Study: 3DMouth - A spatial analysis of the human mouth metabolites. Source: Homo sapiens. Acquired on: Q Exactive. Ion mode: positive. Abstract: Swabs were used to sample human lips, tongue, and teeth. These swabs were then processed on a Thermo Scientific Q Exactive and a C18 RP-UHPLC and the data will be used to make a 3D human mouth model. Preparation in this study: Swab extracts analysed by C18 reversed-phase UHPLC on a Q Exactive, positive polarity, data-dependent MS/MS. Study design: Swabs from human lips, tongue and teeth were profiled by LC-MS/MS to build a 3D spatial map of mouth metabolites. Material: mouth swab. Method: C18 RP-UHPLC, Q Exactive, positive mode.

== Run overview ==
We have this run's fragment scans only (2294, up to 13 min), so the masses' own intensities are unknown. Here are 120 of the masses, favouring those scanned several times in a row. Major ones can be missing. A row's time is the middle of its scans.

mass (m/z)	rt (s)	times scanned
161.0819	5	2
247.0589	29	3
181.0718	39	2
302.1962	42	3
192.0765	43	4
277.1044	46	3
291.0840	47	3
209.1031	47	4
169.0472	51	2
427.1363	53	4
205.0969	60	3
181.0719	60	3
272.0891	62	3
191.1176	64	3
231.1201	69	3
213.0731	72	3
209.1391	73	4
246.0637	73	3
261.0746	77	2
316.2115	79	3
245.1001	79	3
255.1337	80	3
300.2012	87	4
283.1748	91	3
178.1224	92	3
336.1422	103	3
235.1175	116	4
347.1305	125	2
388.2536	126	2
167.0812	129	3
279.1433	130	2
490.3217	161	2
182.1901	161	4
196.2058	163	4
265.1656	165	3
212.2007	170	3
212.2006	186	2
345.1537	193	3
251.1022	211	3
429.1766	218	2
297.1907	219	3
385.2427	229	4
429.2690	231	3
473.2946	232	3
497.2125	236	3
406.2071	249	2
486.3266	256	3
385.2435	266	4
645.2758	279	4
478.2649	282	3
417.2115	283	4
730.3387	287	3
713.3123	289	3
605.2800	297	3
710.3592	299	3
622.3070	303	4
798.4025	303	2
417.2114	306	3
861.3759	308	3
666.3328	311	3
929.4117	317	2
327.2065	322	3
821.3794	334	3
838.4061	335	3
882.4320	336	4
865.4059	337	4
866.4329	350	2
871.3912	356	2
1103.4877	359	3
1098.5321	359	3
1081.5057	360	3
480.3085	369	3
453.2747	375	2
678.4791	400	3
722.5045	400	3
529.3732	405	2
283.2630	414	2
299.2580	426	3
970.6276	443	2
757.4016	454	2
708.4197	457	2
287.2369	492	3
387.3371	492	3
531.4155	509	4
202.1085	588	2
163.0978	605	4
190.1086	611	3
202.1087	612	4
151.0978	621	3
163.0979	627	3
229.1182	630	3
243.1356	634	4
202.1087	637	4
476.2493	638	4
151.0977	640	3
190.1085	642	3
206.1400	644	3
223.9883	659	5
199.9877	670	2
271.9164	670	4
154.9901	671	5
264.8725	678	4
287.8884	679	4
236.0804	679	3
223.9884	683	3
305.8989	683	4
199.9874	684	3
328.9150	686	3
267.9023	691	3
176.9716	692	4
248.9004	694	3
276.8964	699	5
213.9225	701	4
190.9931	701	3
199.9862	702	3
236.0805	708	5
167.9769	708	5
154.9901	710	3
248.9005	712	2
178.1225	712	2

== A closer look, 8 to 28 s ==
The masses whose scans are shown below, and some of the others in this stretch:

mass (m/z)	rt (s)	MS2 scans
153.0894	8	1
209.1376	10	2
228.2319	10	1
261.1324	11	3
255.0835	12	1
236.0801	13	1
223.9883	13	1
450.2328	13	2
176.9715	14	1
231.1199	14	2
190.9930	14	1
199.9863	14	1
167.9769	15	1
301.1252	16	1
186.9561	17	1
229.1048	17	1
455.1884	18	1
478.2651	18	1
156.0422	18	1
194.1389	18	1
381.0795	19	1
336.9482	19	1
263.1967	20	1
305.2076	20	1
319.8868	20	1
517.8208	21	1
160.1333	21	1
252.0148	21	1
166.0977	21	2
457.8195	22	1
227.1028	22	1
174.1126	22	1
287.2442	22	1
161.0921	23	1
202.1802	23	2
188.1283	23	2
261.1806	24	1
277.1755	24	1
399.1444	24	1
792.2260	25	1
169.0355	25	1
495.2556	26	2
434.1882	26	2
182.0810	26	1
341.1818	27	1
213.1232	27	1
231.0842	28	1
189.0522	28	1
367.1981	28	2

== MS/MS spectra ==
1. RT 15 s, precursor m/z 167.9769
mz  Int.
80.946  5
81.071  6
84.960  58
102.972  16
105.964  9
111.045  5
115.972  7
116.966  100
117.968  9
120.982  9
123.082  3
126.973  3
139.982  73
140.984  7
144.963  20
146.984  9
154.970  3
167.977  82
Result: Likely inorganic or metal-containing ion. Estimated probability 0.80.

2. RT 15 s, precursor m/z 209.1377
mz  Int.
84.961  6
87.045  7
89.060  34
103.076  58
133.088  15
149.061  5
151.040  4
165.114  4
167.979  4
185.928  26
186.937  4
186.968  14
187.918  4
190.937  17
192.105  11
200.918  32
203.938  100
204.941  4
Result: Composition C9H21O5+; not identified further. Much of the strong signal is not assigned to this ion.

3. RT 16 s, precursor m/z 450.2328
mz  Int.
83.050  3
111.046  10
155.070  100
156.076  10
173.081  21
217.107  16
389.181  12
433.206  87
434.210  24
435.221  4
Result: [M+NH4]+ of C20H32O10, probably 1,4,7,14,17,20-hexaoxacyclohexacosane-8,13,21,26-tetrone, O=C1CCCCC(=O)OCCOCCOC(=O)CCCCC(=O)OCCOCCO1. Estimated probability 0.74.
Structure candidates for C20H32O10 [M+NH4]+, most likely first: 74% 1,4,7,14,17,20-hexaoxacyclohexacosane-8,13,21,26-tetrone, O=C1CCCCC(=O)OCCOCCOC(=O)CCCCC(=O)OCCOCCO1; 26% something else
Peak assignments: 173.081: C8H13O4+; 217.107: C10H17O5+; 389.181: C18H29O9+ (loss of C2H7NO); 433.206: C20H33O10+ (loss of NH3)

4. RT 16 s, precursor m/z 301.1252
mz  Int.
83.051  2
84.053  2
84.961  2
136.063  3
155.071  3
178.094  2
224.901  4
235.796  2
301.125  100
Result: Tentative composition C12H22NaO7+. A better scan would help confirm this.

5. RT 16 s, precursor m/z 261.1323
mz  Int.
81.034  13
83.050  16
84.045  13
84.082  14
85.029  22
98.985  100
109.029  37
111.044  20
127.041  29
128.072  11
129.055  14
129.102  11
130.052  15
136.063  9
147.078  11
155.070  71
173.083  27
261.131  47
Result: Small ions: 85.029 C4H5O2+, 84.045 C4H6NO+, 81.034 C5H5O+.

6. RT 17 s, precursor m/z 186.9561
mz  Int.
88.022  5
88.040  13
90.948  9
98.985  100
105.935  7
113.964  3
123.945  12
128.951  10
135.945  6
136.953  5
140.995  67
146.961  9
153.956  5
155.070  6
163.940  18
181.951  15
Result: Likely inorganic or metal-containing ion. Estimated probability 0.80.

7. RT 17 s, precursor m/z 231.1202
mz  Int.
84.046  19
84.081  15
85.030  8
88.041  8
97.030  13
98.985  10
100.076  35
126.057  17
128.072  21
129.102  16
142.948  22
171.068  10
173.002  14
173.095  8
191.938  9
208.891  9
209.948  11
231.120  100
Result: Small ions: 100.076 C5H10NO+, 84.081 C5H10N+.

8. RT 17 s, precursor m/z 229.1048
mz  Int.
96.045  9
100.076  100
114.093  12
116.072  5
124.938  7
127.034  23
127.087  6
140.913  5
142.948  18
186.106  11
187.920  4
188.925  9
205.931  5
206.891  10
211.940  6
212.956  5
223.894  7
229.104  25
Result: Small ions: 100.076 C5H10NO+, 96.045 C5H6NO+.

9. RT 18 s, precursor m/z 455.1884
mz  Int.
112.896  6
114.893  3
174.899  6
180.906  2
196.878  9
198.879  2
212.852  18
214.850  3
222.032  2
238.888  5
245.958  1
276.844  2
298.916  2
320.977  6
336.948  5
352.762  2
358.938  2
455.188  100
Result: Composition C20H32NaO10+; not identified further. This ion alone may not settle the call.

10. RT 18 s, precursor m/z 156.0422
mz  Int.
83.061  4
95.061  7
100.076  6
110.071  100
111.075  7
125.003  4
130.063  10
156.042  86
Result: Unknown.

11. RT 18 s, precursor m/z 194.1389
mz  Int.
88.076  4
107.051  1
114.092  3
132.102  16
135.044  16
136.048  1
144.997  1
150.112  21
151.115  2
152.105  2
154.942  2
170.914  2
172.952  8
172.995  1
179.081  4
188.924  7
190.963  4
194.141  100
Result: Small ions: 150.112 C6H16NO3+, 88.076 C4H10NO+.

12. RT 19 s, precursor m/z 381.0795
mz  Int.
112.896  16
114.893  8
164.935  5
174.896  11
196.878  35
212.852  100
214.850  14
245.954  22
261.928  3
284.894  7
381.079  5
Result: Likely inorganic or metal-containing ion. Estimated probability 0.80.

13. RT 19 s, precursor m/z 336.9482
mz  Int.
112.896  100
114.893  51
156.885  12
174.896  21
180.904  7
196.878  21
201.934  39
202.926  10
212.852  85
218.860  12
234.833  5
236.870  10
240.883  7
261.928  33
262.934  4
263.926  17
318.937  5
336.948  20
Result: Likely inorganic or metal-containing ion. Estimated probability 0.80.

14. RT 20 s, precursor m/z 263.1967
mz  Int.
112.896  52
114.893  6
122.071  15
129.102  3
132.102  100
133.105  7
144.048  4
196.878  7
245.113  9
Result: Tentative composition C12H27N2O4+. Estimated probability 0.88.
Peak assignments: 132.102: C6H14NO2+ (loss of C6H13NO2)

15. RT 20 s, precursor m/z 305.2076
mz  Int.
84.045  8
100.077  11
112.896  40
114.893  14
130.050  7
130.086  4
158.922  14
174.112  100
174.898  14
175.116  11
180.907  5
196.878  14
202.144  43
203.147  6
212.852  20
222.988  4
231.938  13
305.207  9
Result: Small ions: 130.050 C5H8NO3+, 84.045 C4H6NO+.

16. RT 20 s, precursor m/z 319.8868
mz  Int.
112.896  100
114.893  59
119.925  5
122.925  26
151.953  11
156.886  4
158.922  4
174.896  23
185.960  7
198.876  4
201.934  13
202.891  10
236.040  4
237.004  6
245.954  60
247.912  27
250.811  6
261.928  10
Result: Likely inorganic or metal-containing ion. Estimated probability 0.80.

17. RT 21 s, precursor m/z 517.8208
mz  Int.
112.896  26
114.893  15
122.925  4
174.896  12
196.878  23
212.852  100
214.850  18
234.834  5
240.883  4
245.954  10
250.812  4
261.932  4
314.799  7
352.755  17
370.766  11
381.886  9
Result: Likely inorganic or metal-containing ion. Estimated probability 0.65.

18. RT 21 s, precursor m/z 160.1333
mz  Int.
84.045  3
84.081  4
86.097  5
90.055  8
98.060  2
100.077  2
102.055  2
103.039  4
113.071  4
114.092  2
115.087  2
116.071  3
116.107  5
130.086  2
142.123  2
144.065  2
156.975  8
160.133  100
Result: Composition C8H18NO2+; not identified further. Estimated probability 0.99.
Peak assignments: 84.045: C4H6NO+; 84.081: C5H10N+ (loss of C3H8O2); 86.097: C5H12N+ (loss of C3H6O2); 90.055: C3H8NO2+ (loss of C5H10); 98.060: C5H8NO+; 102.055: C4H8NO2+ (loss of C4H10); 114.092: C6H12NO+ (loss of C2H6O); 116.071: C5H10NO2+ (loss of C3H8); 116.107: C6H14NO+ (loss of C2H4O); 130.086: C6H12NO2+ (loss of C2H6); 142.123: C8H16NO+ (loss of H2O); 160.133: precursor

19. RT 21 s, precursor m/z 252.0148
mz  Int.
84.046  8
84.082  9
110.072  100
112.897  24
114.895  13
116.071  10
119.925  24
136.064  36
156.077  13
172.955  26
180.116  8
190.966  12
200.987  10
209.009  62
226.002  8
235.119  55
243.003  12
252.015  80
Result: Losses from the precursor: HNCO to 209.009.

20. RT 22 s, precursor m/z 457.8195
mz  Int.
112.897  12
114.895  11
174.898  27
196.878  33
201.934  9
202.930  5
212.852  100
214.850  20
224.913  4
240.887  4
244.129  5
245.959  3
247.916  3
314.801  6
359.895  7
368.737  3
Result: Likely inorganic or metal-containing ion. Estimated probability 0.65.

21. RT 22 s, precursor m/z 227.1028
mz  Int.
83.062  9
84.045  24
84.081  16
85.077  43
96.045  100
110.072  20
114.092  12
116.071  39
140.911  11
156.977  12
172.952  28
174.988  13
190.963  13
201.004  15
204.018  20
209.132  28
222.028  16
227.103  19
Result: Composition C10H15N2O4+; not identified further. Estimated probability 0.93.
Peak assignments: 84.045: C4H6NO+ (loss of C6H9NO3); 84.081: C5H10N+ (loss of C5H5NO4); 85.077: C4H9N2+ (loss of C6H6O4); 96.045: C5H6NO+ (loss of C5H9NO3); 114.092: C6H12NO+ (loss of C4H3NO3); 116.071: C5H10NO2+ (loss of C5H5NO2); 227.103: precursor

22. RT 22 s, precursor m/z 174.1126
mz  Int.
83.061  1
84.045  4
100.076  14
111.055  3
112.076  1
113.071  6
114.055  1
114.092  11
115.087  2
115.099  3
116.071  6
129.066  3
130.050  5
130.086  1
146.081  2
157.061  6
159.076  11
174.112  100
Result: Likely formula C8H15NO3 ([M+H]+, ion C8H16NO3+). A better scan would help confirm this. Estimated probability 0.85.
Peak assignments: 84.045: C4H6NO+ (loss of C4H10O2); 100.076: C5H10NO+ (loss of C3H6O2); 112.076: C6H10NO+ (loss of C2H6O2); 114.055: C5H8NO2+ (loss of C3H8O); 114.092: C6H12NO+ (loss of C2H4O2); 116.071: C5H10NO2+ (loss of C3H6O); 130.050: C5H8NO3+ (loss of C3H8); 130.086: C6H12NO2+ (loss of C2H4O); 146.081: C6H12NO3+ (loss of C2H4); 174.112: precursor

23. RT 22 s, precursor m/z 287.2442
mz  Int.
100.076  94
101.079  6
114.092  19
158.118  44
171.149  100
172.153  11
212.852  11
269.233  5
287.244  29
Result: [M+H]+ of C14H30N4O2, probably N1,N12-Diacetylspermine, CC(=O)NCCCNCCCCNCCCNC(C)=O. Estimated probability 0.72.
Structure candidates for C14H30N4O2 [M+H]+, most likely first: 72% N1,N12-Diacetylspermine, CC(=O)NCCCNCCCCNCCCNC(C)=O; 28% something else
Peak assignments: 100.076: C5H10NO+ (piece *CCCNC(C)=O); 114.092: C6H12NO+ (loss of C8H19N3O); 158.118: C8H16NO2+ (loss of C6H15N3); 171.149: C9H19N2O+ (piece *CCCCNCCCNC(C)=O); 269.233: C14H29N4O+ (loss of H2O); 287.244: precursor

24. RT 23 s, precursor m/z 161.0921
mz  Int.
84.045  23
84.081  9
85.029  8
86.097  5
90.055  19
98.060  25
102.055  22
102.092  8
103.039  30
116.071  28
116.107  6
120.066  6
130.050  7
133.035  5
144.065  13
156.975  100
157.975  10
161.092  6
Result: Likely formula C6H12N2O3 ([M+H]+, ion C6H13N2O3+). Estimated probability 0.95.
Peak assignments: 84.045: C4H6NO+ (loss of C2H7NO2); 84.081: C5H10N+ (loss of CH3NO3); 85.029: C4H5O2+ (loss of C2H8N2O); 86.097: C5H12N+ (loss of CHNO3); 90.055: C3H8NO2+ (loss of C3H5NO); 98.060: C5H8NO+ (loss of CH5NO2); 102.055: C4H8NO2+ (loss of C2H5NO); 102.092: C5H12NO+ (loss of CHNO2); 103.039: C4H7O3+ (loss of C2H6N2); 116.071: C5H10NO2+ (loss of CH3NO); 120.066: C4H10NO3+ (loss of C2H3N); 130.050: C5H8NO3+ (loss of CH5N); 144.065: C6H10NO3+ (loss of NH3); 161.092: precursor

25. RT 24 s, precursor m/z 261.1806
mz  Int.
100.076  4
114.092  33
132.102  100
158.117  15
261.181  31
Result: Tentative composition C12H25N2O4+. Estimated probability 0.85.
Peak assignments: 114.092: C6H12NO+ (loss of C6H13NO3); 132.102: C6H14NO2+ (loss of C6H11NO2); 158.117: C8H16NO2+ (loss of C4H9NO2); 261.181: precursor

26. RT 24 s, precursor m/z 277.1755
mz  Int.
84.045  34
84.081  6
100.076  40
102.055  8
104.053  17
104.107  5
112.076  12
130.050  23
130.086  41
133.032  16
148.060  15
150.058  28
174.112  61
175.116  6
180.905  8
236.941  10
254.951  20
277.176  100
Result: Likely formula C12H24N2O5 ([M+H]+, ion C12H25N2O5+). A better scan would help confirm this. Estimated probability 0.83.
Structure candidates for C12H24N2O5 [M+H]+, most likely first: 12% [O-][N+]1(CCOCC[N+]2([O-])CCOCC2)CCOCC1 (in silico); 3% 4-[2-(2-morpholin-4-yloxyethoxy)ethoxy]morpholine, C(CON1CCOCC1)OCCON1CCOCC1; 85% something else
Peak assignments: 84.045: C4H6NO+ (loss of C8H19NO4); 84.081: C5H10N+ (loss of C7H15NO5); 100.076: C5H10NO+ (loss of C7H15NO4); 102.055: C4H8NO2+ (loss of C8H17NO3); 104.107: C5H14NO+ (loss of C7H11NO4); 112.076: C6H10NO+ (loss of C6H15NO4); 130.050: C5H8NO3+ (loss of C7H17NO2); 130.086: C6H12NO2+ (loss of C6H13NO3); 148.060: C5H10NO4+ (loss of C7H15NO); 174.112: C8H16NO3+ (loss of C4H9NO2); 277.176: precursor

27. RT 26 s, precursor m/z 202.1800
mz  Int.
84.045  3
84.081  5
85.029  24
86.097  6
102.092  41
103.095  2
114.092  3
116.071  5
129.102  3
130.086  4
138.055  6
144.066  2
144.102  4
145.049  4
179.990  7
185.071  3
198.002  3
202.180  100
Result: [M+H]+ of C11H23NO2; best candidate, uncertain: 4-Hydroxy-1-(2-hydroxyethyl)-2,2,6,6-tetramethylpiperidine, CC1(C)CC(O)CC(C)(C)N1CCO. Estimated probability 0.66.
Structure candidates for C11H23NO2 [M+H]+, most likely first: 66% 4-Hydroxy-1-(2-hydroxyethyl)-2,2,6,6-tetramethylpiperidine, CC1(C)CC(O)CC(C)(C)N1CCO; 34% something else
Peak assignments: 84.045: C4H6NO+; 84.081: C5H10N+ (loss of C6H14O2); 85.029: C4H5O2+; 86.097: C5H12N+ (loss of C6H12O2); 102.092: C5H12NO+ (loss of C6H12O); 114.092: C6H12NO+ (loss of C5H12O); 116.071: C5H10NO2+ (loss of C6H14); 130.086: C6H12NO2+ (loss of C5H12); 144.102: C7H14NO2+ (loss of C4H10); 202.180: precursor

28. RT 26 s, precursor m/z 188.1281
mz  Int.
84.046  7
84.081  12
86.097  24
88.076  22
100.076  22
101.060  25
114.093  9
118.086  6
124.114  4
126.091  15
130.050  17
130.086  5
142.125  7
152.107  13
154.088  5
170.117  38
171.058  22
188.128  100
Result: Likely formula C9H17NO3 ([M+H]+, ion C9H18NO3+). Estimated probability 0.95.
Structure candidates for C9H17NO3 [M+H]+, most likely first: 38% 5-morpholin-4-ylpentanoic acid, O=C(O)CCCCN1CCOCC1; 3% Hyacinthacine A4, CC1CCC2C(O)C(O)C(CO)N12; 59% something else
Peak assignments: 84.081: C5H10N+ (loss of C4H8O3); 86.097: C5H12N+ (loss of C4H6O3); 88.076: C4H10NO+ (loss of C5H8O2); 100.076: C5H10NO+ (loss of C4H8O2); 101.060: C5H9O2+ (loss of C4H9NO); 118.086: C5H12NO2+ (loss of C4H6O); 126.091: C7H12NO+ (loss of C2H6O2); 130.050: C5H8NO3+ (loss of C4H10); 130.086: C6H12NO2+ (loss of C3H6O); 152.107: C9H14NO+ (loss of 2 H2O); 170.117: C9H16NO2+ (loss of H2O); 188.128: precursor

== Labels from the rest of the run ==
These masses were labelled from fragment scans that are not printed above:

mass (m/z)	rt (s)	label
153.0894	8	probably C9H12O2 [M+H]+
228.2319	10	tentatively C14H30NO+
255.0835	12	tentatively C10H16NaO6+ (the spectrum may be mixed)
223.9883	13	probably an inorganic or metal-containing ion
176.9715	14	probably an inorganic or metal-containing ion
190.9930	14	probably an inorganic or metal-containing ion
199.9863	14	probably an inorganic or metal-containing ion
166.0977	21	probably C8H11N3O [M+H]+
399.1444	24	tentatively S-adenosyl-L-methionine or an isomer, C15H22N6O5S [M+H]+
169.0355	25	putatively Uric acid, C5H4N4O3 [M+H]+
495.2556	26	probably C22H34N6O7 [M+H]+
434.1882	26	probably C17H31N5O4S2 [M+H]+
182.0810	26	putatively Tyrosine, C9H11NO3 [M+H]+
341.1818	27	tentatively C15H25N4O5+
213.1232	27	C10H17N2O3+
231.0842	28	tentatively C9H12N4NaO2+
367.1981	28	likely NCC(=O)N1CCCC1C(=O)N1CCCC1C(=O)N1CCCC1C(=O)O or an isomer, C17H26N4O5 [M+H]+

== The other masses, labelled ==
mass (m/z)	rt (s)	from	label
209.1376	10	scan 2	probably C9H21O5+ (the spectrum may be mixed)
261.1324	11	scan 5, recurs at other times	no label (perhaps background, or a peak's tail)
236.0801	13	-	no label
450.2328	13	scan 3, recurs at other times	likely 1,4,7,14,17,20-hexaoxacyclohexacosane-8,13,21,26-tetrone, C20H32O10 [M+NH4]+, usually a lab contaminant (perhaps background, or a peak's tail)
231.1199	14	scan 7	no label
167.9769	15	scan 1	probably an inorganic or metal-containing ion
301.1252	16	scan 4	tentatively C12H22NaO7+
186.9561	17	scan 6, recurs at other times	probably an inorganic or metal-containing ion (perhaps background, or a peak's tail)
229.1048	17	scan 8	no label
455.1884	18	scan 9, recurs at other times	probably C20H32NaO10+ (perhaps background, or a peak's tail)
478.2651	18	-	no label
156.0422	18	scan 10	no label
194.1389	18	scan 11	no label
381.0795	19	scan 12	probably an inorganic or metal-containing ion
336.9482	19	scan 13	probably an inorganic or metal-containing ion
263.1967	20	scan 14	tentatively C12H27N2O4+
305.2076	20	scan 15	no label
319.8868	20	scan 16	probably an inorganic or metal-containing ion
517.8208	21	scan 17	probably an inorganic or metal-containing ion
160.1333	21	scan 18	C8H18NO2+
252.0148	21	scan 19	no label
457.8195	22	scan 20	probably an inorganic or metal-containing ion
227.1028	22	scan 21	C10H15N2O4+
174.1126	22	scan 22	probably C8H15NO3 [M+H]+
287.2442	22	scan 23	likely N1,N12-Diacetylspermine, C14H30N4O2 [M+H]+
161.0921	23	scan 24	probably C6H12N2O3 [M+H]+
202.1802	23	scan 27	tentatively 4-Hydroxy-1-(2-hydroxyethyl)-2,2,6,6-tetramethylpiperidine, C11H23NO2 [M+H]+, usually a lab contaminant
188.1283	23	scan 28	probably C9H17NO3 [M+H]+
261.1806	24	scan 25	tentatively C12H25N2O4+
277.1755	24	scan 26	probably C12H24N2O5 [M+H]+
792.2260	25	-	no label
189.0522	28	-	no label